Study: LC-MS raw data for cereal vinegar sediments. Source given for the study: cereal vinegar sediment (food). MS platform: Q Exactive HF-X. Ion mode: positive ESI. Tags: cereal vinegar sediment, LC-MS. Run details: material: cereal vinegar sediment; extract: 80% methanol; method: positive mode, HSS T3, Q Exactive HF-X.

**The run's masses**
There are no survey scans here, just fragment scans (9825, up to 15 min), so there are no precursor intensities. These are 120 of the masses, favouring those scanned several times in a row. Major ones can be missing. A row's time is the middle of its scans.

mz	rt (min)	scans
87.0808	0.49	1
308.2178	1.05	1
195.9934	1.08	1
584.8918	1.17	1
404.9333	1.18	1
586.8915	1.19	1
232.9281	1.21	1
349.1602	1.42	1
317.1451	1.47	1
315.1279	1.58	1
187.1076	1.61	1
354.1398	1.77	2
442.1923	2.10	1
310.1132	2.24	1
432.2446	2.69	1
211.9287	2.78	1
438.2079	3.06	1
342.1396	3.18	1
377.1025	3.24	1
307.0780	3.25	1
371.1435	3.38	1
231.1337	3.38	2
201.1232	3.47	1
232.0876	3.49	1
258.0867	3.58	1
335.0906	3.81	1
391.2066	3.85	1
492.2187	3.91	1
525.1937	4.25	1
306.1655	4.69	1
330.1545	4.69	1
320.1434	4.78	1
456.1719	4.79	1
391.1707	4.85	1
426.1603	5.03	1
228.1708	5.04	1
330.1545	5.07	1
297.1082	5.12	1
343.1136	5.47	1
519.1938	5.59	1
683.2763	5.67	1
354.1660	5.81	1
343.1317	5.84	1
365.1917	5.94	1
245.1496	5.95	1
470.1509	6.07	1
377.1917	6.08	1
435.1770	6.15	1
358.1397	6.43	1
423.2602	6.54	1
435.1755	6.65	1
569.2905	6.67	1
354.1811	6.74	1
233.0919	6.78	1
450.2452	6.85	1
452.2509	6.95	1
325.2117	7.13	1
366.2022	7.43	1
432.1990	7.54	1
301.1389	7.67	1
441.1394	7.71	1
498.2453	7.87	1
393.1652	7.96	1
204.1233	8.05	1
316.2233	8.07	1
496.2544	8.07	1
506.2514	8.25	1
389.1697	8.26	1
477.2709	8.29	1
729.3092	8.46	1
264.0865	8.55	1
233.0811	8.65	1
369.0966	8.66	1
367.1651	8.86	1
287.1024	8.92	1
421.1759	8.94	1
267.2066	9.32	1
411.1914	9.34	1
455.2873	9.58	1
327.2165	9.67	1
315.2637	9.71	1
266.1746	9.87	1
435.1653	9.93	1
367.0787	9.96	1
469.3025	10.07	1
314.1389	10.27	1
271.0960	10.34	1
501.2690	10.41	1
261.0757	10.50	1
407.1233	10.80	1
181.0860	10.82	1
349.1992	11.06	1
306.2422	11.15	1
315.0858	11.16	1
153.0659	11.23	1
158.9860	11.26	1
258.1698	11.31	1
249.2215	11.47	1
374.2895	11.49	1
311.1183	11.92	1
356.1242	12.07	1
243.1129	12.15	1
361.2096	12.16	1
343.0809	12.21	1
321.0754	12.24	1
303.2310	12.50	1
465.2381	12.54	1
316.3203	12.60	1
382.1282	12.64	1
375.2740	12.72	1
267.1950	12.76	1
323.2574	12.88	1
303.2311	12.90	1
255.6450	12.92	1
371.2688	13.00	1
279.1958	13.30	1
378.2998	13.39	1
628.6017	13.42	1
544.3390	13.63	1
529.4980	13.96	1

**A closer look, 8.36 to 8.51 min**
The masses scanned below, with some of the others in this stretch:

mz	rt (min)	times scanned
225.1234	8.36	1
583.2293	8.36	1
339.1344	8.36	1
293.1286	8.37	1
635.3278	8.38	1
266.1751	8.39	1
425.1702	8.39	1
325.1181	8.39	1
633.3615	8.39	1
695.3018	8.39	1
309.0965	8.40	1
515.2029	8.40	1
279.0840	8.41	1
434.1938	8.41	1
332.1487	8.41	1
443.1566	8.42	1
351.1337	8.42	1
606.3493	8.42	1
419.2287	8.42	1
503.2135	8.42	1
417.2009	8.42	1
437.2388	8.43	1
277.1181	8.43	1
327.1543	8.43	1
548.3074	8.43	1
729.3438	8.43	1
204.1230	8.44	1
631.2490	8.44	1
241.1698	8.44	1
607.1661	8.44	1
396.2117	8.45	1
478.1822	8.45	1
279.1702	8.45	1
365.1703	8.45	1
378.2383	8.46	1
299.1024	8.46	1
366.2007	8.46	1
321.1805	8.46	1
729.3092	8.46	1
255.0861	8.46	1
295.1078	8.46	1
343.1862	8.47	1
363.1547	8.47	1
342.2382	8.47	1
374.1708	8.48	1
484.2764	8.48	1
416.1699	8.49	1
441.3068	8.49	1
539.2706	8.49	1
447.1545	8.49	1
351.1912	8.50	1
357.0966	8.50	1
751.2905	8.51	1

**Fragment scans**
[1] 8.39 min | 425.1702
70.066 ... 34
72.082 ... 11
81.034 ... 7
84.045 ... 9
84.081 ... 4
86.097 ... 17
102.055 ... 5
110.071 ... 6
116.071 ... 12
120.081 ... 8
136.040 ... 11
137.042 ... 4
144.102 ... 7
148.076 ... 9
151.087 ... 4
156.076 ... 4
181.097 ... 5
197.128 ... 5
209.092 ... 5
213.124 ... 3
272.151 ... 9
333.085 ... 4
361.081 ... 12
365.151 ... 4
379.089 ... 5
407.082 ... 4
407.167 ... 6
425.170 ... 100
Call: Neutral losses: C2H4O2 to 365.151. Fragments with one fitting formula: 120.081 C8H10N+, 116.071 C5H10NO2+, 110.071 C5H8N3+, 102.055 C4H8NO2+, 86.097 C5H12N+, 84.081 C5H10N+, 84.045 C4H6NO+, 81.034 C5H5O+, 72.082 C4H10N+, 70.066 C4H8N+.

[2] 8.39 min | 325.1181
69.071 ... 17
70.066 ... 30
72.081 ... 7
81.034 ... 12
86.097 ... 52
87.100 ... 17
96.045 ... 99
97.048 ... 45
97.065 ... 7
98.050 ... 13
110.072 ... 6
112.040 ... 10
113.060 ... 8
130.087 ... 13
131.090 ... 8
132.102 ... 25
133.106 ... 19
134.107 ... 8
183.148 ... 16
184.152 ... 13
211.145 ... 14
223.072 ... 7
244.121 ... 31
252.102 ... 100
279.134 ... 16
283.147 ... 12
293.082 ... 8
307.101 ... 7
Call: Tentative composition C18H17N2O4+.

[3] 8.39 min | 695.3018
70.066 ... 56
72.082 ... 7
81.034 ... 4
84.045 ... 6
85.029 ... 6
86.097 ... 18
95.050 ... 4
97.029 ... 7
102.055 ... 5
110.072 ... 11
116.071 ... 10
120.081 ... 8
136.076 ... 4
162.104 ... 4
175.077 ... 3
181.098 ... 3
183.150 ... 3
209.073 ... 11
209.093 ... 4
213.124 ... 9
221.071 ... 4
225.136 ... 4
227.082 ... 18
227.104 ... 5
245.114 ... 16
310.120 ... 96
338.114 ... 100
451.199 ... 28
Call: Fragments with one fitting formula: 120.081 C8H10N+, 116.071 C5H10NO2+, 110.072 C5H8N3+, 97.029 C5H5O2+, 86.097 C5H12N+, 85.029 C4H5O2+, 84.045 C4H6NO+, 72.082 C4H10N+, 70.066 C4H8N+.

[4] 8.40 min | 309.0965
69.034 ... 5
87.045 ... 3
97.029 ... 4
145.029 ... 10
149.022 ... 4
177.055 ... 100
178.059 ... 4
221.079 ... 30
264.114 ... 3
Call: Ion formula C15H17O7+; adduct and structure open.
Fragment ions: 177.055 C10H9O3+ | 145.029 C9H5O2+ | 69.034 C4H5O+

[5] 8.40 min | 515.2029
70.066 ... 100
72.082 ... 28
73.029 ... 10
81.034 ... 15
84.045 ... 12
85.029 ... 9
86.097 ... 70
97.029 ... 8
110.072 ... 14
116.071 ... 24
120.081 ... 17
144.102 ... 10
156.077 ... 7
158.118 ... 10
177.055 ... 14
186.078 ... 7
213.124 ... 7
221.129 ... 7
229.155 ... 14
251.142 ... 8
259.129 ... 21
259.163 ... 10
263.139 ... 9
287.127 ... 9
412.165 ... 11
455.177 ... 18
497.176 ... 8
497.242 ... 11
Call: Fragments with one fitting formula: 156.077 C6H10N3O2+, 120.081 C8H10N+, 116.071 C5H10NO2+, 110.072 C5H8N3+, 97.029 C5H5O2+, 86.097 C5H12N+, 85.029 C4H5O2+, 84.045 C4H6NO+, 81.034 C5H5O+, 73.029 C3H5O2+, 72.082 C4H10N+, 70.066 C4H8N+.

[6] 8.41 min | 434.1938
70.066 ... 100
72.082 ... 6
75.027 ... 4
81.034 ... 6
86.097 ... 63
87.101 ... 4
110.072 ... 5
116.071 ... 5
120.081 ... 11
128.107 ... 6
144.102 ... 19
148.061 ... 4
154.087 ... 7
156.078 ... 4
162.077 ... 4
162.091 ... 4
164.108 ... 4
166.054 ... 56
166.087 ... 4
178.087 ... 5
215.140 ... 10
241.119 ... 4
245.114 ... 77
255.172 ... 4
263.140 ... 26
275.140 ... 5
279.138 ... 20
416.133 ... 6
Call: Fragments with one fitting formula: 154.087 C8H12NO2+, 144.102 C7H14NO2+, 120.081 C8H10N+, 116.071 C5H10NO2+, 110.072 C5H8N3+, 86.097 C5H12N+, 81.034 C5H5O+, 72.082 C4H10N+, 70.066 C4H8N+.

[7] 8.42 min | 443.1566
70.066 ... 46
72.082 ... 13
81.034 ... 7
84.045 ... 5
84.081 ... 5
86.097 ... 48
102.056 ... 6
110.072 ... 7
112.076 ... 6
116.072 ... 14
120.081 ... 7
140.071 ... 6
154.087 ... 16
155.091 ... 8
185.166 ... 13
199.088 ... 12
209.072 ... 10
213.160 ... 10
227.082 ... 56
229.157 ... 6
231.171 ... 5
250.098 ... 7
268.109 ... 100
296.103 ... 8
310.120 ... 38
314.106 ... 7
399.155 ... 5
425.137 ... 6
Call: Fragments with one fitting formula: 154.087 C8H12NO2+, 140.071 C7H10NO2+, 120.081 C8H10N+, 116.072 C5H10NO2+, 112.076 C6H10NO+, 110.072 C5H8N3+, 102.056 C4H8NO2+, 86.097 C5H12N+, 84.081 C5H10N+, 81.034 C5H5O+, 72.082 C4H10N+, 70.066 C4H8N+. Tentative formulas, best first: C21H23N4O7+, score 0.12.

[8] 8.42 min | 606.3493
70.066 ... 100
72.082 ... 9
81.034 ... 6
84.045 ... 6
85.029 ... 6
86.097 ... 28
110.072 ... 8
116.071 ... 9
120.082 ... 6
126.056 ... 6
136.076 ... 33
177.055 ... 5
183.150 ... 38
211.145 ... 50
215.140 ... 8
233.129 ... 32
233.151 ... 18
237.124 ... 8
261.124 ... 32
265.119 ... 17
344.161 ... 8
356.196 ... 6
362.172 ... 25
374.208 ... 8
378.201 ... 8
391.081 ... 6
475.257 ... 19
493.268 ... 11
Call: Ion C30H48N5O8+, likely [M+H]+ of C30H47N5O8; structure open.
Fragment ions: 493.268 C24H37N4O7+ | 475.257 C24H35N4O6+ | 374.208 C20H28N3O4+ | 362.172 C18H24N3O5+ | 344.161 C18H22N3O4+ | 265.119 C13H17N2O4+ | 261.124 C14H17N2O3+ | 237.124 C12H17N2O3+ | 233.151 C10H21N2O4+ | 215.140 C10H19N2O3+ | 211.145 C11H19N2O2+ | 183.150 C10H19N2O+ | 177.055 C10H9O3+ | 136.076 C8H10NO+ | 126.056 C6H8NO2+ | 120.082 C8H10N+ | 116.071 C5H10NO2+ | 110.072 C5H8N3+ | 86.097 C5H12N+ | 85.029 C4H5O2+ | 84.045 C4H6NO+ | 81.034 C5H5O+ | 72.082 C4H10N+ | 70.066 C4H8N+

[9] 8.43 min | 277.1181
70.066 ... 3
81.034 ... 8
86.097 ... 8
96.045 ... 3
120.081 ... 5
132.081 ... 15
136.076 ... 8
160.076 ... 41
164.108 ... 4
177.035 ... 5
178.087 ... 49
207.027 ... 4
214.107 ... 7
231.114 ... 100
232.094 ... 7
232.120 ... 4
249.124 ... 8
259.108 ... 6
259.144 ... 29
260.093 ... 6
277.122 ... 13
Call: Ion C14H17N2O4+, likely [M+H]+ of C14H16N2O4; structure open.
Fragment ions: 277.122 C14H17N2O4+ (precursor) | 260.093 C14H14NO4+ loss of NH3 | 259.108 C14H15N2O3+ loss of H2O | 249.124 C13H17N2O3+ loss of CO | 231.114 C13H15N2O2+ loss of CH2O2 | 178.087 C10H12NO2+ loss of C4H5NO2 | 160.076 C10H10NO+ | 136.076 C8H10NO+ | 132.081 C9H10N+ | 120.081 C8H10N+ | 86.097 C5H12N+ | 81.034 C5H5O+

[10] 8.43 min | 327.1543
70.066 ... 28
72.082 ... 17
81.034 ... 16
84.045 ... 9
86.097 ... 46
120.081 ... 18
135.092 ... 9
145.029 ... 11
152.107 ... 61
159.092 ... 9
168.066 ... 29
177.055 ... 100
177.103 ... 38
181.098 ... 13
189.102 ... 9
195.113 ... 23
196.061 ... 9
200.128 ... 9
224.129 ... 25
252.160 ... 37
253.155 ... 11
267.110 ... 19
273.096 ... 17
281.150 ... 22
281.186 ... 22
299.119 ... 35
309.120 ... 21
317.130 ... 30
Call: Tentative composition C15H23N2O6+. A better scan would help confirm this.
Fragment ions: 281.150 C14H21N2O4+ loss of CH2O2 | 252.160 C14H22NO3+ loss of CHNO3 | 224.129 C12H18NO3+ | 200.128 C10H18NO3+ | 196.061 C9H10NO4+ | 195.113 C10H15N2O2+ | 189.102 C11H13N2O+ | 181.098 C9H13N2O2+ | 177.103 C10H13N2O+ | 177.055 C10H9O3+ | 168.066 C8H10NO3+ | 159.092 C10H11N2+ | 152.107 C9H14NO+ | 145.029 C9H5O2+ | 135.092 C8H11N2+ | 120.081 C8H10N+ | 86.097 C5H12N+ | 84.045 C4H6NO+ | 81.034 C5H5O+ | 72.082 C4H10N+ | 70.066 C4H8N+

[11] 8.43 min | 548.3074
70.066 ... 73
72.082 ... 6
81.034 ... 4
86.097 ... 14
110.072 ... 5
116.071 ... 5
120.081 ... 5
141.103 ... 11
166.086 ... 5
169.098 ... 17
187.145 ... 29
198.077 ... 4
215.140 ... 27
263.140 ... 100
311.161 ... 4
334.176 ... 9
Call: Ion C27H42N5O7+, likely [M+H]+ of C27H41N5O7; structure open.
Fragment ions: 334.176 C17H24N3O4+ | 311.161 C15H23N2O5+ | 263.140 C14H19N2O3+ | 215.140 C10H19N2O3+ | 187.145 C9H19N2O2+ | 169.098 C8H13N2O2+ | 166.086 C9H12NO2+ | 141.103 C7H13N2O+ | 120.081 C8H10N+ | 116.071 C5H10NO2+ | 110.072 C5H8N3+ | 86.097 C5H12N+ | 72.082 C4H10N+ | 70.066 C4H8N+
Candidates for C27H41N5O7 [M+H]+, with the chance of each: CCC(C)C(NC(=O)C(N)C(C)O)C(=O)NC(C)C(=O)N1CCCC1C(=O)NC(Cc1ccccc1)C(=O)O (in silico) 5% | CC(C)CC(NC(=O)C(N)C(C)O)C(=O)NC(C)C(=O)N1CCCC1C(=O)NC(Cc1ccccc1)C(=O)O (in silico) 5% | other 90%

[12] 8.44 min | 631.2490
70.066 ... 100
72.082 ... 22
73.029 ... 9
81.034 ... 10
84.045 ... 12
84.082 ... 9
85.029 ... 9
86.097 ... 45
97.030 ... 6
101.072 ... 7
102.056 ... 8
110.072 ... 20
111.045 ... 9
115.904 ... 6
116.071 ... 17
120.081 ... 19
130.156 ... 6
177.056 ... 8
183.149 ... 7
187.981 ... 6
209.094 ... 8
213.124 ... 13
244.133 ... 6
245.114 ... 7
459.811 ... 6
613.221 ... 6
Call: Fragments with one fitting formula: 120.081 C8H10N+, 116.071 C5H10NO2+, 111.045 C6H7O2+, 110.072 C5H8N3+, 102.056 C4H8NO2+, 101.072 C4H9N2O+, 86.097 C5H12N+, 85.029 C4H5O2+, 84.082 C5H10N+, 84.045 C4H6NO+, 81.034 C5H5O+, 73.029 C3H5O2+, 72.082 C4H10N+, 70.066 C4H8N+. Tentative formulas, best first: C31H39N2O12+, score 0.09.

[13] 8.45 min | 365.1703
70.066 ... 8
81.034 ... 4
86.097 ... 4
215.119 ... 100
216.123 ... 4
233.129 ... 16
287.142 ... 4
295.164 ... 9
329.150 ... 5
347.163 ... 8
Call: Ion formula C18H25N2O6+; adduct and structure open.
Fragment ions: 329.150 C18H21N2O4+ loss of 2 H2O | 233.129 C13H17N2O2+ | 215.119 C13H15N2O+ | 81.034 C5H5O+ | 70.066 C4H8N+

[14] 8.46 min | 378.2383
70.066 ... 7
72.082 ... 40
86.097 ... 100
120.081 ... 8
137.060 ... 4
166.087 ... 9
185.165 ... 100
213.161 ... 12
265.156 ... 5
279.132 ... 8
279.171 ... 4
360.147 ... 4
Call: Ion C20H32N3O4+, likely [M+H]+ of C20H31N3O4; structure open. Class: Polypeptides.
Fragment ions: 265.156 C14H21N2O3+ | 213.161 C11H21N2O2+ | 185.165 C10H21N2O+ | 166.087 C9H12NO2+ | 120.081 C8H10N+ | 86.097 C5H12N+ | 72.082 C4H10N+ | 70.066 C4H8N+
Candidates for C20H31N3O4 [M+H]+, with the chance of each: Ile-Val-Phe, CCC(C)C(N)C(=O)NC(C(=O)NC(Cc1ccccc1)C(=O)O)C(C)C 44% | Leu-Val-Phe, CC(C)CC(N)C(=O)NC(C(=O)NC(Cc1ccccc1)C(=O)O)C(C)C 4% | Val-Ile-Phe, CCC(C)C(NC(=O)C(N)C(C)C)C(=O)NC(Cc1ccccc1)C(=O)O 3% | other 49%

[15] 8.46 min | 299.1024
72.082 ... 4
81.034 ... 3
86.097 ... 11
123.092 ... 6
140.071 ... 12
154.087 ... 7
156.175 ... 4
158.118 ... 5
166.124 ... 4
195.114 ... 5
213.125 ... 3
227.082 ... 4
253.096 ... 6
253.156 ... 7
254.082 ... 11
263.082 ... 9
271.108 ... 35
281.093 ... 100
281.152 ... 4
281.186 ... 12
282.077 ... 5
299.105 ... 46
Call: Ion C16H15N2O4+, likely [M+H]+ of C16H14N2O4; structure open.
Fragment ions: 299.105 C16H15N2O4+ (precursor) | 282.077 C16H12NO4+ loss of NH3 | 281.093 C16H13N2O3+ loss of H2O | 271.108 C15H15N2O3+ loss of CO | 263.082 C16H11N2O2+ loss of 2 H2O | 254.082 C15H12NO3+ loss of CH3NO | 227.082 C13H11N2O2+ loss of C3H4O2 | 140.071 C7H10NO2+

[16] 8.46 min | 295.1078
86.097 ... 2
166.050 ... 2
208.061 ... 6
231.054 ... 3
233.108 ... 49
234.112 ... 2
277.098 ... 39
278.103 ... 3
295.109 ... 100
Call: Best formula C17H14N2O3 as [M+H]+; not identified further.
Fragment ions: 295.109 C17H15N2O3+ (precursor) | 277.098 C17H13N2O2+ loss of H2O | 233.108 C16H13N2+ loss of CH2O3

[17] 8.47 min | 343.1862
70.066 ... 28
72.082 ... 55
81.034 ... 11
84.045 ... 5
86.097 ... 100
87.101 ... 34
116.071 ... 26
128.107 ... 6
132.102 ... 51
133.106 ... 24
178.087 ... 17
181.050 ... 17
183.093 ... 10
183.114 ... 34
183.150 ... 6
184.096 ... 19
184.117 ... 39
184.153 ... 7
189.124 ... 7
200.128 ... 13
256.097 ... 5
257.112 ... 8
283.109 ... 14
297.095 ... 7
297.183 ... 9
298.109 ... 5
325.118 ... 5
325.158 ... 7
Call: Ion C16H27N2O6+, likely [M+H]+ of C16H26N2O6; structure open.
Fragment ions: 297.183 C15H25N2O4+ loss of CH2O2 | 200.128 C10H18NO3+ | 189.124 C8H17N2O3+ | 183.150 C10H19N2O+ | 183.114 C9H15N2O2+ | 183.093 C12H11N2+ | 181.050 C9H9O4+ | 178.087 C10H12NO2+ | 132.102 C6H14NO2+ | 128.107 C7H14NO+ | 116.071 C5H10NO2+ | 86.097 C5H12N+ | 84.045 C4H6NO+ | 81.034 C5H5O+ | 72.082 C4H10N+ | 70.066 C4H8N+

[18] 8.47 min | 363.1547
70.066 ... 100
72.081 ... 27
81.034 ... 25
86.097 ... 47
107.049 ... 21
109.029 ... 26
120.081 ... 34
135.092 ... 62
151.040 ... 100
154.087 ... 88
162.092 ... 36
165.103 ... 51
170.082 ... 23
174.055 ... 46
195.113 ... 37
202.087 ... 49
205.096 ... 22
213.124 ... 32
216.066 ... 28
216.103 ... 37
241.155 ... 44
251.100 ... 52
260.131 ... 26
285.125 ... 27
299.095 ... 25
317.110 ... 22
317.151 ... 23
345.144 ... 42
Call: Formula C18H22N2O6 ([M+H]+), rings plus double bonds: 9. No structure assigned.
Fragment ions: 317.151 C17H21N2O4+ loss of CH2O2 | 285.125 C16H17N2O3+ loss of C2H6O3 | 216.103 C13H14NO2+ | 216.066 C12H10NO3+ | 213.124 C10H17N2O3+ | 202.087 C12H12NO2+ | 195.113 C10H15N2O2+ | 174.055 C10H8NO2+ | 170.082 C8H12NO3+ | 165.103 C9H13N2O+ | 162.092 C10H12NO+ | 154.087 C8H12NO2+ | 151.040 C8H7O3+ | 135.092 C8H11N2+ | 120.081 C8H10N+ | 109.029 C6H5O2+ | 107.049 C7H7O+ | 86.097 C5H12N+ | 81.034 C5H5O+ | 72.081 C4H10N+ | 70.066 C4H8N+

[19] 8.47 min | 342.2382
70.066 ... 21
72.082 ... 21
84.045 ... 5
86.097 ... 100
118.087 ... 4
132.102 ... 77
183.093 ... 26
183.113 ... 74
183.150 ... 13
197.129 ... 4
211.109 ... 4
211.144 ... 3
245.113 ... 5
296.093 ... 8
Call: Ion C17H32N3O4+, likely [M+H]+ of C17H31N3O4; structure open.
Fragment ions: 211.109 C10H15N2O3+ | 183.150 C10H19N2O+ | 183.113 C9H15N2O2+ | 183.093 C12H11N2+ | 132.102 C6H14NO2+ | 118.087 C5H12NO2+ | 86.097 C5H12N+ | 84.045 C4H6NO+ | 72.082 C4H10N+ | 70.066 C4H8N+

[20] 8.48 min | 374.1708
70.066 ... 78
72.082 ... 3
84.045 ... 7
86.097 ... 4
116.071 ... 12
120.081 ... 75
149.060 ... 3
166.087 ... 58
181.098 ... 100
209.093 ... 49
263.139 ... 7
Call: Ion C19H24N3O5+, likely [M+H]+ of C19H23N3O5; structure open.
Fragment ions: 263.139 C14H19N2O3+ | 209.093 C10H13N2O3+ | 181.098 C9H13N2O2+ | 166.087 C9H12NO2+ | 120.081 C8H10N+ | 116.071 C5H10NO2+ | 84.045 C4H6NO+ | 70.066 C4H8N+
Candidates for C19H23N3O5 [M+H]+, with the chance of each: O=C1CCC(C(=O)N2CCCC2C(=O)NC(Cc2ccccc2)C(=O)O)N1 (in silico) 12% | O=C1CCC(C(=O)NC(Cc2ccccc2)C(=O)N2CCCC2C(=O)O)N1 5% | other 83%

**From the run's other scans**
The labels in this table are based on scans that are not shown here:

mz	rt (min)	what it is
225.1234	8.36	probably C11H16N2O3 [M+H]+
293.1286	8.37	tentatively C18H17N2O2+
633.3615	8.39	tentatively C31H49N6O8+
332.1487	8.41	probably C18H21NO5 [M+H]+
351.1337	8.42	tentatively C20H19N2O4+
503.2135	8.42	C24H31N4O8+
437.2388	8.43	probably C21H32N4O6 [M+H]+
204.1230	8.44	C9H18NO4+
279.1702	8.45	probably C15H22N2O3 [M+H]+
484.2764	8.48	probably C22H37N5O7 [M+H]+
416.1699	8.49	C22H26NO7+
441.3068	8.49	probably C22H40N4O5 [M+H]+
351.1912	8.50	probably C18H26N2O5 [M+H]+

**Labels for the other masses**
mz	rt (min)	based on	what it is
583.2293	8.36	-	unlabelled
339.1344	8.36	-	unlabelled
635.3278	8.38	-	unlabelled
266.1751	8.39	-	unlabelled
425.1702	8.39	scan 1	unlabelled
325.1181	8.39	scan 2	tentatively C18H17N2O4+
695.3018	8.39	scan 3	unlabelled
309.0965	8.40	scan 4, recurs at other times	C15H17O7+ (perhaps background, or a peak's tail)
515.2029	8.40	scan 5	unlabelled
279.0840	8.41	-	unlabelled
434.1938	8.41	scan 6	unlabelled
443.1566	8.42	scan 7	unlabelled
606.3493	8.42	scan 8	probably C30H47N5O8 [M+H]+
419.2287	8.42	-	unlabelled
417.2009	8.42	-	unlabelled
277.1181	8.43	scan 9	probably C14H16N2O4 [M+H]+
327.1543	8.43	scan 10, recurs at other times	tentatively C15H23N2O6+ (perhaps background, or a peak's tail)
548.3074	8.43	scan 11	probably C27H41N5O7 [M+H]+
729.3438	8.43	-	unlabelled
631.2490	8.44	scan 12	unlabelled
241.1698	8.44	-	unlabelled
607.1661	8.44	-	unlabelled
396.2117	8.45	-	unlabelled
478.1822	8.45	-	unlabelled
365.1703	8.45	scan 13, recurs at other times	C18H25N2O6+ (perhaps background, or a peak's tail)
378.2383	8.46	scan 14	probably C20H31N3O4 [M+H]+
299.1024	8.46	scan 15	probably C16H14N2O4 [M+H]+
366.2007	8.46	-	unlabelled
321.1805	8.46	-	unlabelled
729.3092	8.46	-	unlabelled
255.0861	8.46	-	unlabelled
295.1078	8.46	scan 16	probably C17H14N2O3 [M+H]+
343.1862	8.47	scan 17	probably C16H26N2O6 [M+H]+
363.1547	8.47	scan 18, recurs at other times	probably C18H22N2O6 [M+H]+ (perhaps background, or a peak's tail)
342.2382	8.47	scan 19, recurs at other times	probably C17H31N3O4 [M+H]+ (perhaps background, or a peak's tail)
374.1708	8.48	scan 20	probably C19H23N3O5 [M+H]+
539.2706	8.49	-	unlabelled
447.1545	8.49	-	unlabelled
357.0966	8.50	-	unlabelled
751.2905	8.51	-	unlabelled